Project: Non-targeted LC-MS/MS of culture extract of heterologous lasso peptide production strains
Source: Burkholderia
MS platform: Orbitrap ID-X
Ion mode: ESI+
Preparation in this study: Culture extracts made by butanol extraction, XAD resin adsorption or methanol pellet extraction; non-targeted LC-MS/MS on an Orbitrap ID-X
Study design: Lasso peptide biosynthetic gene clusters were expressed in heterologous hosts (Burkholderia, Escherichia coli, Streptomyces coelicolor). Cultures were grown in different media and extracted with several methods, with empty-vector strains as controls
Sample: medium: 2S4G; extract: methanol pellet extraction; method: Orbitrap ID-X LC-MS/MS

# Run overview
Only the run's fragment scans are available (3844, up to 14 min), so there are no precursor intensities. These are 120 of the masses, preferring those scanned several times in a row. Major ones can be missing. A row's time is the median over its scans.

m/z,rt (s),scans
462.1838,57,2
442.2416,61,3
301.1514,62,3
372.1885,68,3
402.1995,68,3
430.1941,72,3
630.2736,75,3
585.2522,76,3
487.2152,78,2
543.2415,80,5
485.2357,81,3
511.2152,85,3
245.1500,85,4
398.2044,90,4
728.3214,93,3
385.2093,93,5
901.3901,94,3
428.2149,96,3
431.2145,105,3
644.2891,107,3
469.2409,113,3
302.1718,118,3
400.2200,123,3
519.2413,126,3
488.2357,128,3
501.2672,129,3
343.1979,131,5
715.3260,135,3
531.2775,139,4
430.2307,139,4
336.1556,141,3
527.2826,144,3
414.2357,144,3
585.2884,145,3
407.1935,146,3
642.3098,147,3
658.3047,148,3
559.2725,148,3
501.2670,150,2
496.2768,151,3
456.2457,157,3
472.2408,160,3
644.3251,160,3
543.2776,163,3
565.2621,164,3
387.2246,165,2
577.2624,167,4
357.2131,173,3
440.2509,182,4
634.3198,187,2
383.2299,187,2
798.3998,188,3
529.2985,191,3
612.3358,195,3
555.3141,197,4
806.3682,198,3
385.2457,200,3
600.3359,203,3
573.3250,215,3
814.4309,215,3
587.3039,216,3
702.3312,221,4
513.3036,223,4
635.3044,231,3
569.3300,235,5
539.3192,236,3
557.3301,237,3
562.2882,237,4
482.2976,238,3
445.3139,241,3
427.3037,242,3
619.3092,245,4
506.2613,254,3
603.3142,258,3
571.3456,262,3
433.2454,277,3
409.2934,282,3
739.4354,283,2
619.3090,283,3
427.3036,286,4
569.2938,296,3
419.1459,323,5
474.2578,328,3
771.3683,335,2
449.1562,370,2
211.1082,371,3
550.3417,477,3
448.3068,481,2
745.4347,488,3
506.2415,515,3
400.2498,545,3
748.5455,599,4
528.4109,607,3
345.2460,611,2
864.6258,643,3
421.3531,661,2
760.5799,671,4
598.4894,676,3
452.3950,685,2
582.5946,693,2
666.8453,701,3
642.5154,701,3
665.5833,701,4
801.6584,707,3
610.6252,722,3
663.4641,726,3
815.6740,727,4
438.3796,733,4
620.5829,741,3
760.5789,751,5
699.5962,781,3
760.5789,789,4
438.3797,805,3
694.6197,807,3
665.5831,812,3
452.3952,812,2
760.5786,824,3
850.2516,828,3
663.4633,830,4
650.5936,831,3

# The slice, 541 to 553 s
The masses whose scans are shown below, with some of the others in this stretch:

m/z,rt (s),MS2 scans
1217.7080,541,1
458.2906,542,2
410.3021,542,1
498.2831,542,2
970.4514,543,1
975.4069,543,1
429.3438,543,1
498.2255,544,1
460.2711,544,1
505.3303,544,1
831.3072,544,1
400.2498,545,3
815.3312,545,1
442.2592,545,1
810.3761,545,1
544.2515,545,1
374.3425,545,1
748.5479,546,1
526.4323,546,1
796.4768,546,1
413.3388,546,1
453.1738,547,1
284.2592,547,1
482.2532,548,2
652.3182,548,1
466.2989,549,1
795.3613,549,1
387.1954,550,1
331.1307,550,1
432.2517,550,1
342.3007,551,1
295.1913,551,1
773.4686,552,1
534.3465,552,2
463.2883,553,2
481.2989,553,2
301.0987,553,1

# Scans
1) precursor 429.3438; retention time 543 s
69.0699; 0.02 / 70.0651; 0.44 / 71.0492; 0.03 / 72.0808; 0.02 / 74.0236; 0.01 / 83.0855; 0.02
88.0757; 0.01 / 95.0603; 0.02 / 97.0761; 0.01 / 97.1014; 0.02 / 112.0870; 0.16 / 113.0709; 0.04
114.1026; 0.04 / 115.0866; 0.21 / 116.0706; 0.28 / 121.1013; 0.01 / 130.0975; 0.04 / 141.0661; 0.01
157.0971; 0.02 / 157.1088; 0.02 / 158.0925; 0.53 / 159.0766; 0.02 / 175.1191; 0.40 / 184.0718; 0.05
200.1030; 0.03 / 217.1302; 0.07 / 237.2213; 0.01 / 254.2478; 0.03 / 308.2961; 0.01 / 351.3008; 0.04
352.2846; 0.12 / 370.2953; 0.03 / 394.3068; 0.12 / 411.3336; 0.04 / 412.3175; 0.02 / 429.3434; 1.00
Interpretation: Ion C22H45N4O4+, likely [M+H]+ of C22H44N4O4; structure open. (p = 1.00).
Candidates for C22H44N4O4 [M+H]+, with the chance of each: 3-hydroxyhexadecanoyl arginine, CCCCCCCCCCCCCC(O)CC(=O)NC(CCCNC(=N)N)C(=O)O (in silico): 12% | other: 88%
Fragment ions: 429.3434 C22H45N4O4+ (precursor) | 411.3336 C22H43N4O3+ (loss of H2O) | 394.3068 C22H40N3O3+ (loss of H2O + NH3) | 370.2953 C21H40NO4+ (loss of CH5N3) | 352.2846 C21H38NO3+ (loss of CH7N3O) | 351.3008 C21H39N2O2+ (loss of CH6N2O2) | 254.2478 C16H32NO+ | 217.1302 C8H17N4O3+ | 200.1030 C8H14N3O3+ | 184.0718 C7H10N3O3+ | 175.1191 C6H15N4O2+ | 158.0925 C6H12N3O2+ | 157.0971 C7H13N2O2+ | 130.0975 C5H12N3O+ | 116.0706 C5H10NO2+ | 115.0866 C5H11N2O+ | 114.1026 C5H12N3+ | 113.0709 C5H9N2O+ | 112.0870 C5H10N3+ | 72.0808 C4H10N+ | 71.0492 C4H7O+ | 70.0651 C4H8N+ | 69.0699 C5H9+

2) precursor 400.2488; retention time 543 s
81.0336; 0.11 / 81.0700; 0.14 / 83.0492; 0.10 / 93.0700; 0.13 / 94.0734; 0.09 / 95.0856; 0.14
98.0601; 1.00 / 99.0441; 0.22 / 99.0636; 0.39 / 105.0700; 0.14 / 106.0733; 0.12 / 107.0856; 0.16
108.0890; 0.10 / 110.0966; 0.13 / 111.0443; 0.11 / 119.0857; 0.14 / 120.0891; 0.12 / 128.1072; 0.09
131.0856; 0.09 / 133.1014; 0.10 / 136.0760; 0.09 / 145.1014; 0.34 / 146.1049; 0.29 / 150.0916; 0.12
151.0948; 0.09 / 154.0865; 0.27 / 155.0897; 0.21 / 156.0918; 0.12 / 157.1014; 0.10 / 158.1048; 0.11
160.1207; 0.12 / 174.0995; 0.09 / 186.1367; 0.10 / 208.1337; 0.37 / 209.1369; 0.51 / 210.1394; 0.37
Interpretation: Tentative composition C24H34NO4+. This scan alone may not settle the call. (p = 0.81).
Fragment ions: 210.1394 C16H18+• | 208.1337 C12H18NO2+ | 157.1014 C12H13+ | 154.0865 C8H12NO2+ | 150.0916 C9H12NO+ | 145.1014 C11H13+ | 136.0760 C8H10NO+ | 133.1014 C10H13+ | 131.0856 C10H11+ | 128.1072 C7H14NO+ | 119.0857 C9H11+ | 111.0443 C6H7O2+ | 110.0966 C7H12N+ | 107.0856 C8H11+ | 105.0700 C8H9+ | 99.0441 C5H7O2+ | 98.0601 C5H8NO+ | 95.0856 C7H11+ | 93.0700 C7H9+ | 83.0492 C5H7O+ | 81.0700 C6H9+ | 81.0336 C5H5O+

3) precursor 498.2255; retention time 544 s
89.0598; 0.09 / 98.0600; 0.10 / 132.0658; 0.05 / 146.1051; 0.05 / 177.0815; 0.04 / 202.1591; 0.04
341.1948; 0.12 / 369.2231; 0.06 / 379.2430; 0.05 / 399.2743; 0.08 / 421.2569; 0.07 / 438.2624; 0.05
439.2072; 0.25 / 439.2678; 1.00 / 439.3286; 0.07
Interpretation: The ion is C26H37KNO6+. This ion alone may not settle the call. Much of the strong signal is not assigned to this ion.

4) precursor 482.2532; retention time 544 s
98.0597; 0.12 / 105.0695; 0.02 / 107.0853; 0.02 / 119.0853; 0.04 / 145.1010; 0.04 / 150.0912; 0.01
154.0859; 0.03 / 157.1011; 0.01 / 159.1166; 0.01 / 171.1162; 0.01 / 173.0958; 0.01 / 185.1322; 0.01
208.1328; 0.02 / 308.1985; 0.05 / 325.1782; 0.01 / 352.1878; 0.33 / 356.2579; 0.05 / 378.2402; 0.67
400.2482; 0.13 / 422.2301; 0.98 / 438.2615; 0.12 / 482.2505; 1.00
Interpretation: [M+Na]+ of C26H37NO6; best candidate, uncertain: Spliceostatin E, CC(=O)OC(C)C=CC(=O)NC1CC(C)C(CC=C(C)C=CC2CC(C)=CC(=O)O2)OC1C. (p = 0.66).
Candidates for C26H37NO6 [M+Na]+, with the chance of each: Spliceostatin E, CC(=O)OC(C)C=CC(=O)NC1CC(C)C(CC=C(C)C=CC2CC(C)=CC(=O)O2)OC1C: 66% | other: 34%
Fragment ions: 482.2505 C26H37NNaO6+ (precursor) | 438.2615 C25H37NNaO4+ (loss of CO2) | 422.2301 C24H33NNaO4+ (loss of C2H4O2) | 400.2482 C24H34NO4+ (loss of C2H3NaO2) | 378.2402 C23H33NNaO2+ | 356.2579 C23H34NO2+ | 352.1878 C20H27NNaO3+ | 308.1985 C19H27NNaO+ | 145.1010 C11H13+ | 98.0597 C5H8NO+

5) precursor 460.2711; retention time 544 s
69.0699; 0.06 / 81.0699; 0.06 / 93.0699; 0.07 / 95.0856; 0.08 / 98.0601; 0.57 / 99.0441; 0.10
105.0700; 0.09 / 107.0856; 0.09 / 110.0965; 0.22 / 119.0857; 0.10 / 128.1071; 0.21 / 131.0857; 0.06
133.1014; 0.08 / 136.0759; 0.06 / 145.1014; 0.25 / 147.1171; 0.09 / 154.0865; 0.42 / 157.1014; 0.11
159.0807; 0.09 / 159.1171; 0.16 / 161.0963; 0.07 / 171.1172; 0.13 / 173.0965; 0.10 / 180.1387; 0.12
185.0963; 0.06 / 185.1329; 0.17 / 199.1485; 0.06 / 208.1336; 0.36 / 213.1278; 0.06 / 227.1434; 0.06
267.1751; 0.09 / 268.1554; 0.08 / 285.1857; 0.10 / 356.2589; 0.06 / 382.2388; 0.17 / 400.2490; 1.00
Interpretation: Appears at about the same time as scan 4, and together they fit one molecule, C26H37NO6, as [M+Na]+ there and [M+H]+ here. The ion is then C26H38NO6+.
Candidates, with the chance of each: CC(=O)OC(C)C=CC(=O)NC1CC(C)C(CC=C(C)C=CC2OCCC3(CO3)C2O)OC1C as [M+H-H2O]+: 18% | Spliceostatin E, CC(=O)OC(C)C=CC(=O)NC1CC(C)C(CC=C(C)C=CC2CC(C)=CC(=O)O2)OC1C as [M+H]+: 13% | other: 69%
Fragment ions: 400.2490 C24H34NO4+ (loss of C2H4O2) | 382.2388 C24H32NO3+ (loss of C2H6O3) | 356.2589 C23H34NO2+ | 285.1857 C19H25O2+ | 268.1554 C14H22NO4+ | 267.1751 C19H23O+ | 227.1434 C16H19O+ | 213.1278 C15H17O+ | 208.1336 C12H18NO2+ | 199.1485 C15H19+ | 185.1329 C14H17+ | 185.0963 C13H13O+ | 180.1387 C11H18NO+ | 173.0965 C12H13O+ | 171.1172 C13H15+ | 161.0963 C11H13O+ | 159.1171 C12H15+ | 159.0807 C11H11O+ | 157.1014 C12H13+ | 154.0865 C8H12NO2+ | 147.1171 C11H15+ | 145.1014 C11H13+ | 136.0759 C8H10NO+ | 133.1014 C10H13+ | 131.0857 C10H11+ | 128.1071 C7H14NO+ | 119.0857 C9H11+ | 110.0965 C7H12N+ | 107.0856 C8H11+ | 105.0700 C8H9+ | 99.0441 C5H7O2+ | 98.0601 C5H8NO+ | 95.0856 C7H11+ | 93.0699 C7H9+ | 81.0699 C6H9+ | 69.0699 C5H9+

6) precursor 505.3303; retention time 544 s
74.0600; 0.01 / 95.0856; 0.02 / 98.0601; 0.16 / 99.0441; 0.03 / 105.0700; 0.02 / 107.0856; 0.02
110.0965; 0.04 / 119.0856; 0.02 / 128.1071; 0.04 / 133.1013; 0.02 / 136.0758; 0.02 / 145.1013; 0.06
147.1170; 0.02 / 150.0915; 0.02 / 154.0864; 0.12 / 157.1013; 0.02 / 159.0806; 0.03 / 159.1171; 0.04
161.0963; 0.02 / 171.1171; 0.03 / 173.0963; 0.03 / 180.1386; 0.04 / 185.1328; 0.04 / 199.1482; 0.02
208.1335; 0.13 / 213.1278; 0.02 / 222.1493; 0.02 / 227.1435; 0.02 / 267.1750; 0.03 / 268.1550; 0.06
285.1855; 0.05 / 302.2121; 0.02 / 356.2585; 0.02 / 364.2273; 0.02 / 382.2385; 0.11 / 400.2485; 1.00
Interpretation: Ion C28H45N2O6+, likely [M+NH4]+ of C28H41NO6; structure open. (p = 0.81).
Candidates for C28H41NO6 [M+NH4]+, with the chance of each: CC(C=CC1CC(C)=CC(=O)O1)=CCC1OC(C)C(NC(=O)C=CC(C)OC(=O)C(C)C)CC1C (in silico): 12% | other: 88%
Fragment ions: 400.2485 C24H34NO4+ | 285.1855 C19H25O2+ | 268.1550 C14H22NO4+ | 208.1335 C12H18NO2+ | 185.1328 C14H17+ | 159.1171 C12H15+ | 154.0864 C8H12NO2+ | 145.1013 C11H13+ | 128.1071 C7H14NO+ | 98.0601 C5H8NO+

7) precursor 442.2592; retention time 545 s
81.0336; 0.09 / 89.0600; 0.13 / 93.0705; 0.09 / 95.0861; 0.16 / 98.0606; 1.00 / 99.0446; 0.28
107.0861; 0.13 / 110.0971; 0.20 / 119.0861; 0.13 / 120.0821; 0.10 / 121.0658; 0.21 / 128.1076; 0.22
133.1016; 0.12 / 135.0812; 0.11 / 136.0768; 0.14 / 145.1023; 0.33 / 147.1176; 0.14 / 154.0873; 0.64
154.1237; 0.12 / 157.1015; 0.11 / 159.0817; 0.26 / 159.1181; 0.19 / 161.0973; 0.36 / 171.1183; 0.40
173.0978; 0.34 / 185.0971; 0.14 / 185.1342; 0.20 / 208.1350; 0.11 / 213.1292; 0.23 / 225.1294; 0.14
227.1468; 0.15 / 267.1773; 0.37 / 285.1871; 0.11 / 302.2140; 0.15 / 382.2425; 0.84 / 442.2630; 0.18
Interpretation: Tentative composition C26H36NO5+. This scan alone may not settle the call.

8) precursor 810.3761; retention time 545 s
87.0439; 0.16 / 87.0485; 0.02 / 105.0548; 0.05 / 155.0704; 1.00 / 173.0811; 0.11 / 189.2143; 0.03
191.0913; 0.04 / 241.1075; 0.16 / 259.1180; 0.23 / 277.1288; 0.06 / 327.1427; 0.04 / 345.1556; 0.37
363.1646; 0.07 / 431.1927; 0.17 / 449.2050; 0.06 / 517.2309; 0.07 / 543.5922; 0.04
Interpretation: Likely CC(O)CC(=O)OC(C)CC(=O)OC(C)CC(=O)OC(C)CC(=O)OC(C)CC(=O)OC(C)CC(=O)OC(C)CC(=O)OC(C)CC(=O)OC(C)CC(=O)O (C36H56O19, [M+NH4]+). (p = 0.75).
Candidates for C36H56O19 [M+NH4]+, with the chance of each: CC(O)CC(=O)OC(C)CC(=O)OC(C)CC(=O)OC(C)CC(=O)OC(C)CC(=O)OC(C)CC(=O)OC(C)CC(=O)OC(C)CC(=O)OC(C)CC(=O)O: 75% | other: 25%
Fragment ions: 431.1927 C20H31O10+ | 363.1646 C16H27O9+ | 345.1556 C16H25O8+ | 277.1288 C12H21O7+ | 259.1180 C12H19O6+ | 241.1075 C12H17O5+ | 191.0913 C8H15O5+ | 173.0811 C8H13O4+ | 155.0704 C8H11O3+ | 105.0548 C4H9O3+ | 87.0439 C4H7O2+

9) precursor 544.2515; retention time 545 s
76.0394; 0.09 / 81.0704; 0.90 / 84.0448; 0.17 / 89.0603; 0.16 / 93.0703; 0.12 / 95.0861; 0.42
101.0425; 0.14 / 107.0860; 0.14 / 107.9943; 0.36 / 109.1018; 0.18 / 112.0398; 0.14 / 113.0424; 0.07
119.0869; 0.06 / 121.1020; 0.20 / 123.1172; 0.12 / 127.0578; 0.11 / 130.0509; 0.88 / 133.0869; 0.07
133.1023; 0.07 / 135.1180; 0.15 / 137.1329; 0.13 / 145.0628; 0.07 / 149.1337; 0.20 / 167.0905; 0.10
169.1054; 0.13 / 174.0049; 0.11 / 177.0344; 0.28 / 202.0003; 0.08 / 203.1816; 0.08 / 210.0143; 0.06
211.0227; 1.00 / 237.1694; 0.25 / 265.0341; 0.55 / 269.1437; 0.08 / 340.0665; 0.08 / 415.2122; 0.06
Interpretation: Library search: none. No formula scored well. By mass alone: 137.1329 C10H17+, 123.1172 C9H15+, 112.0398 C5H6NO2+, 109.1018 C8H13+, 107.0860 C8H11+, 95.0861 C7H11+, 93.0703 C7H9+, 89.0603 C4H9O2+, 84.0448 C4H6NO+, 81.0704 C6H9+, 76.0394 C2H6NO2+.

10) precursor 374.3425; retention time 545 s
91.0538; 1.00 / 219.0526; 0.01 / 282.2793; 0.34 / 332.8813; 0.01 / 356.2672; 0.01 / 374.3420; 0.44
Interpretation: The ion is C25H44NO+. (p = 0.99).
Candidates, with the chance of each: n-benzyloctadecanamide, CCCCCCCCCCCCCCCCCC(=O)NCc1ccccc1 as [M+H]+: 43% | benzyl-hexadecanoyl-dimethylazanium, CCCCCCCCCCCCCCCC(=O)[N+](C)(C)Cc1ccccc1 as [M]+: 16% | other: 41%
Fragment ions: 374.3420 C25H44NO+ (precursor) | 282.2793 C18H36NO+ (loss of C7H8) | 91.0538 C7H7+

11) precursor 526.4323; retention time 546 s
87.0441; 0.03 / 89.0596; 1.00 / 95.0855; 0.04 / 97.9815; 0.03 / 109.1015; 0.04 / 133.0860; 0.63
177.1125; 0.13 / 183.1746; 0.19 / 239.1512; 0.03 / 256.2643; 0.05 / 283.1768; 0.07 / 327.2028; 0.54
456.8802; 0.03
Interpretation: Ion C27H60NO8+, likely [M+NH4]+ of C27H56O8; structure open. (p = 0.98).
Candidates for C27H56O8 [M+NH4]+, with the chance of each: CCCCCCCCCCCCCOCCOCCOCCOCCOCCOCCOCCO: 19% | CCCCCCCCCCCC(C)OCCOCCOCCOCCOCCOCCOCCO (in silico): 10% | other: 71%
Fragment ions: 256.2643 C16H34NO+ | 183.1746 C12H23O+

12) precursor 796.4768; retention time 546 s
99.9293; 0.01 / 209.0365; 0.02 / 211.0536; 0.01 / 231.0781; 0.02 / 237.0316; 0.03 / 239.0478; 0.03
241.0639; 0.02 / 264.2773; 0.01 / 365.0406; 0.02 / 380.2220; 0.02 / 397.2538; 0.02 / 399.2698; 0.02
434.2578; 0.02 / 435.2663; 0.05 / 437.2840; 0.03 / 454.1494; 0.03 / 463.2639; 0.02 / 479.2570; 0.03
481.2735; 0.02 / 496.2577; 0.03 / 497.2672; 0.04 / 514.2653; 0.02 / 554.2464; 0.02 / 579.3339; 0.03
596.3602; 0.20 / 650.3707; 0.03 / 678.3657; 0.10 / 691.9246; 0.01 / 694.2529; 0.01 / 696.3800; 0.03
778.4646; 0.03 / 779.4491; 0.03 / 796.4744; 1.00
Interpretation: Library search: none. No formula scored well. Precursor loses NH3 to 779.4491, H2O to 778.4646.

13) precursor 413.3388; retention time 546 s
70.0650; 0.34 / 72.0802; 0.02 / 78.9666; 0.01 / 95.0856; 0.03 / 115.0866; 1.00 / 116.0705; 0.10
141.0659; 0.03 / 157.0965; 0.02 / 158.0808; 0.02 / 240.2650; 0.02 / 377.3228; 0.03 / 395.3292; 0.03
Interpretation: Ion C23H45N2O4+, likely [M+H]+ of C23H44N2O4; structure open. (p = 0.96).
Fragment ions: 116.0705 C5H10NO2+ | 115.0866 C5H11N2O+ | 70.0650 C4H8N+

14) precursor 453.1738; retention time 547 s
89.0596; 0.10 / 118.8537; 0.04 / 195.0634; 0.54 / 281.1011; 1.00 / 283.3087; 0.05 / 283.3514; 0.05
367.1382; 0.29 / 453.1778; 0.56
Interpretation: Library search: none. Formula candidates: C20H30NaO10+, score 0.57. If right, neutral C20H30O10, [M+Na]+. Under C20H30NaO10+: assigned ions: 367.1382 C18H23O8+, 281.1011 C14H17O6+, 195.0634 C8H12NaO4+, 89.0596 C4H9O2+.

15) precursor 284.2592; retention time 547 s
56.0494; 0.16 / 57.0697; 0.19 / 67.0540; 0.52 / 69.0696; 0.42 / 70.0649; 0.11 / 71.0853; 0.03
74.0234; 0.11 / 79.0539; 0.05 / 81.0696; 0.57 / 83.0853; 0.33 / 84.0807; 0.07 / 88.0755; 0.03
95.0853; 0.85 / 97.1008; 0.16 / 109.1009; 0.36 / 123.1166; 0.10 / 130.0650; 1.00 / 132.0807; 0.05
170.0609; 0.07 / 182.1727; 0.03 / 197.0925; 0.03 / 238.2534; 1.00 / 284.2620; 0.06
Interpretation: Ion C17H34NO2+, likely [M+H]+ of C17H33NO2; structure open. (p = 0.89).
Candidates for C17H33NO2 [M+H]+, with the chance of each: CCCCCCCCCCCC1CCCC(C(=O)O)N1 (in silico): 9% | CCCCCCC=CCCCCCCCC(N)C(=O)O (in silico): 8% | 5-dodecylpyrrolidine-2-carboxylic acid, CCCCCCCCCCCCC1CCC(C(=O)O)N1: 8% | other: 75%
Fragment ions: 238.2534 C16H32N+ (loss of CH2O2) | 123.1166 C9H15+ | 109.1009 C8H13+ | 97.1008 C7H13+ | 95.0853 C7H11+ | 84.0807 C5H10N+ | 83.0853 C6H11+ | 81.0696 C6H9+ | 79.0539 C6H7+ | 74.0234 C2H4NO2+ | 70.0649 C4H8N+ | 69.0696 C5H9+ | 67.0540 C5H7+ | 57.0697 C4H9+ | 56.0494 C3H6N+

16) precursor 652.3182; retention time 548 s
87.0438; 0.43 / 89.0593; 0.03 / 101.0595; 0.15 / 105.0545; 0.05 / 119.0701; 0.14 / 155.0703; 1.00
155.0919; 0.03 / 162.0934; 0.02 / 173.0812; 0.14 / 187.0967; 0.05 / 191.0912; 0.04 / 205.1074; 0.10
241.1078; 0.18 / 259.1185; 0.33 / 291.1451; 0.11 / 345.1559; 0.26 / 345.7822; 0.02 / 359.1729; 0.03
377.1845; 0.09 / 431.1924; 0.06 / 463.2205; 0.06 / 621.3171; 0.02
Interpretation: Ion C29H50NO15+, likely [M+NH4]+ of C29H46O15; structure open. (p = 0.93).
Candidates for C29H46O15 [M+NH4]+, with the chance of each: COC(=O)CC(C)OC(=O)CC(C)OC(=O)CC(C)OC(=O)CC(C)OC(=O)CC(C)OC(=O)CC(C)OC(=O)CC(C)O (in silico): 15% | other: 85%
Fragment ions: 431.1924 C20H31O10+ | 345.1559 C16H25O8+ | 259.1185 C12H19O6+ | 241.1078 C12H17O5+ | 205.1074 C9H17O5+ | 187.0967 C9H15O4+ | 173.0812 C8H13O4+ | 155.0703 C8H11O3+ | 119.0701 C5H11O3+ | 105.0545 C4H9O3+ | 101.0595 C5H9O2+ | 87.0438 C4H7O2+

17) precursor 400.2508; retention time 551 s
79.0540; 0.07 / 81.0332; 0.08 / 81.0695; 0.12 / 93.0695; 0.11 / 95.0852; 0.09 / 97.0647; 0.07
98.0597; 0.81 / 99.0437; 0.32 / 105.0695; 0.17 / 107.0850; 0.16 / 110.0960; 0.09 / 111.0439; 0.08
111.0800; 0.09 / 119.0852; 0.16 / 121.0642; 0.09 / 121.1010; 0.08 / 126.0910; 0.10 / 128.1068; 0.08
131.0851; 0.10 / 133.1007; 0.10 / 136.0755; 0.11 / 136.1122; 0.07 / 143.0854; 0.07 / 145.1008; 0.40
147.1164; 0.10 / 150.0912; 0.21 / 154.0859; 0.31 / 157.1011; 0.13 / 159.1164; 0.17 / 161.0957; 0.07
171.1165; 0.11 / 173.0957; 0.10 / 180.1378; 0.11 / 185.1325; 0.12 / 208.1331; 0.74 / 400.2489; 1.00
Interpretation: The ion is C24H34NO4+. (p = 0.95).
Candidates for C24H35NO5 [M+H-H2O]+, with the chance of each: CC(C=CC1CC(C)=CC(=O)O1)=CCC1OC(C)C(NC(=O)C=CC(C)O)CC1C (in silico): 13% | CC(C=C=C1CC2(CCO1)CO2)=CCC1OC(C)C(NC(=O)C=CC(C)O)CC1C: 7% | other: 80%
Fragment ions: 400.2489 C24H34NO4+ (precursor) | 208.1331 C12H18NO2+ | 185.1325 C14H17+ | 180.1378 C11H18NO+ | 173.0957 C12H13O+ | 171.1165 C13H15+ | 161.0957 C11H13O+ | 159.1164 C12H15+ | 157.1011 C12H13+ | 154.0859 C8H12NO2+ | 150.0912 C9H12NO+ | 147.1164 C11H15+ | 145.1008 C11H13+ | 143.0854 C11H11+ | 136.1122 C9H14N+ | 136.0755 C8H10NO+ | 133.1007 C10H13+ | 131.0851 C10H11+ | 128.1068 C7H14NO+ | 126.0910 C7H12NO+ | 121.1010 C9H13+ | 121.0642 C8H9O+ | 119.0852 C9H11+ | 111.0800 C7H11O+ | 111.0439 C6H7O2+ | 110.0960 C7H12N+ | 107.0850 C8H11+ | 105.0695 C8H9+ | 99.0437 C5H7O2+ | 98.0597 C5H8NO+ | 97.0647 C6H9O+ | 95.0852 C7H11+ | 93.0695 C7H9+ | 81.0695 C6H9+ | 81.0332 C5H5O+ | 79.0540 C6H7+

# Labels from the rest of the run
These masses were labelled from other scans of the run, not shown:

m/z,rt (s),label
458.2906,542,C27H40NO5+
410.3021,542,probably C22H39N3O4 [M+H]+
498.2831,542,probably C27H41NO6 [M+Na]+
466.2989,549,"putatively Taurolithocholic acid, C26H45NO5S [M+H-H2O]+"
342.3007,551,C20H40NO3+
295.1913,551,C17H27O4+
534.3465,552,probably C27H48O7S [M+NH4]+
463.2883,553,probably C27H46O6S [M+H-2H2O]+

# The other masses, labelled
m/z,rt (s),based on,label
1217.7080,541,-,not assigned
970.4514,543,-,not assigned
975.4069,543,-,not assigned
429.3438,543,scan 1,probably C22H44N4O4 [M+H]+
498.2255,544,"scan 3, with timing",probably [M+K]+ of the molecule that gives 482.2532 (tentatively Spliceostatin E)
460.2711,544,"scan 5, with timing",probably [M+H]+ of the molecule that gives 482.2532 (tentatively Spliceostatin E)
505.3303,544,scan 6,probably C28H41NO6 [M+NH4]+
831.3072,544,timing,"probably [M+K]+ of the molecule that gives 810.3761 (C36H56O19), usually a lab contaminant"
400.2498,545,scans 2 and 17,tentatively C24H34NO4+
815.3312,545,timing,"probably [M+Na]+ of the molecule that gives 810.3761 (C36H56O19), usually a lab contaminant"
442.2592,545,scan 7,tentatively C26H36NO5+
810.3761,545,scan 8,"likely CC(O)CC(=O)OC(C)CC(=O)OC(C)CC(=O)OC(C)CC(=O)OC(C)CC(=O)OC(C)CC(=O)OC(C)CC(=O)OC(C)CC(=O)OC(C)CC(=O)O, C36H56O19 [M+NH4]+, usually a lab contaminant"
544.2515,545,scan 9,not assigned
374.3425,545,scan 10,C25H44NO+
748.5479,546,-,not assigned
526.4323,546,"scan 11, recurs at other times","probably C27H56O8 [M+NH4]+ (perhaps background, or a peak's tail)"
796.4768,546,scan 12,not assigned
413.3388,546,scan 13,probably C23H44N2O4 [M+H]+
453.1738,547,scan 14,not assigned
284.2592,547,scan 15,probably C17H33NO2 [M+H]+
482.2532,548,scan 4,"tentatively Spliceostatin E, C26H37NO6 [M+Na]+"
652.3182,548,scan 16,probably C29H46O15 [M+NH4]+
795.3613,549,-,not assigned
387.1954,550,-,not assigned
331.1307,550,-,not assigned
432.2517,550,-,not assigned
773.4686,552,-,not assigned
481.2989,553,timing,probably [M+H-2H2O]+ of the molecule that gives 534.3465 (C27H48O7S)
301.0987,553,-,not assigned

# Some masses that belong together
- At 545 s, 3 masses probably come from one molecule, likely CC(O)CC(=O)OC(C)CC(=O)OC(C)CC(=O)OC(C)CC(=O)OC(C)CC(=O)OC(C)CC(=O)OC(C)CC(=O)OC(C)CC(=O)OC(C)CC(=O)O (C36H56O19), usually a lab contaminant: 810.3761 [M+NH4]+, 815.3312 [M+Na]+ and 831.3072 [M+K]+.
- At 548 s, 3 masses probably come from one molecule, tentatively Spliceostatin E (C26H37NO6): 482.2532 [M+Na]+, 460.2711 [M+H]+ and 498.2255 [M+K]+.
- At 552 s, 2 masses probably come from one molecule, C27H48O7S: 534.3465 [M+NH4]+ and 481.2989 [M+H-2H2O]+.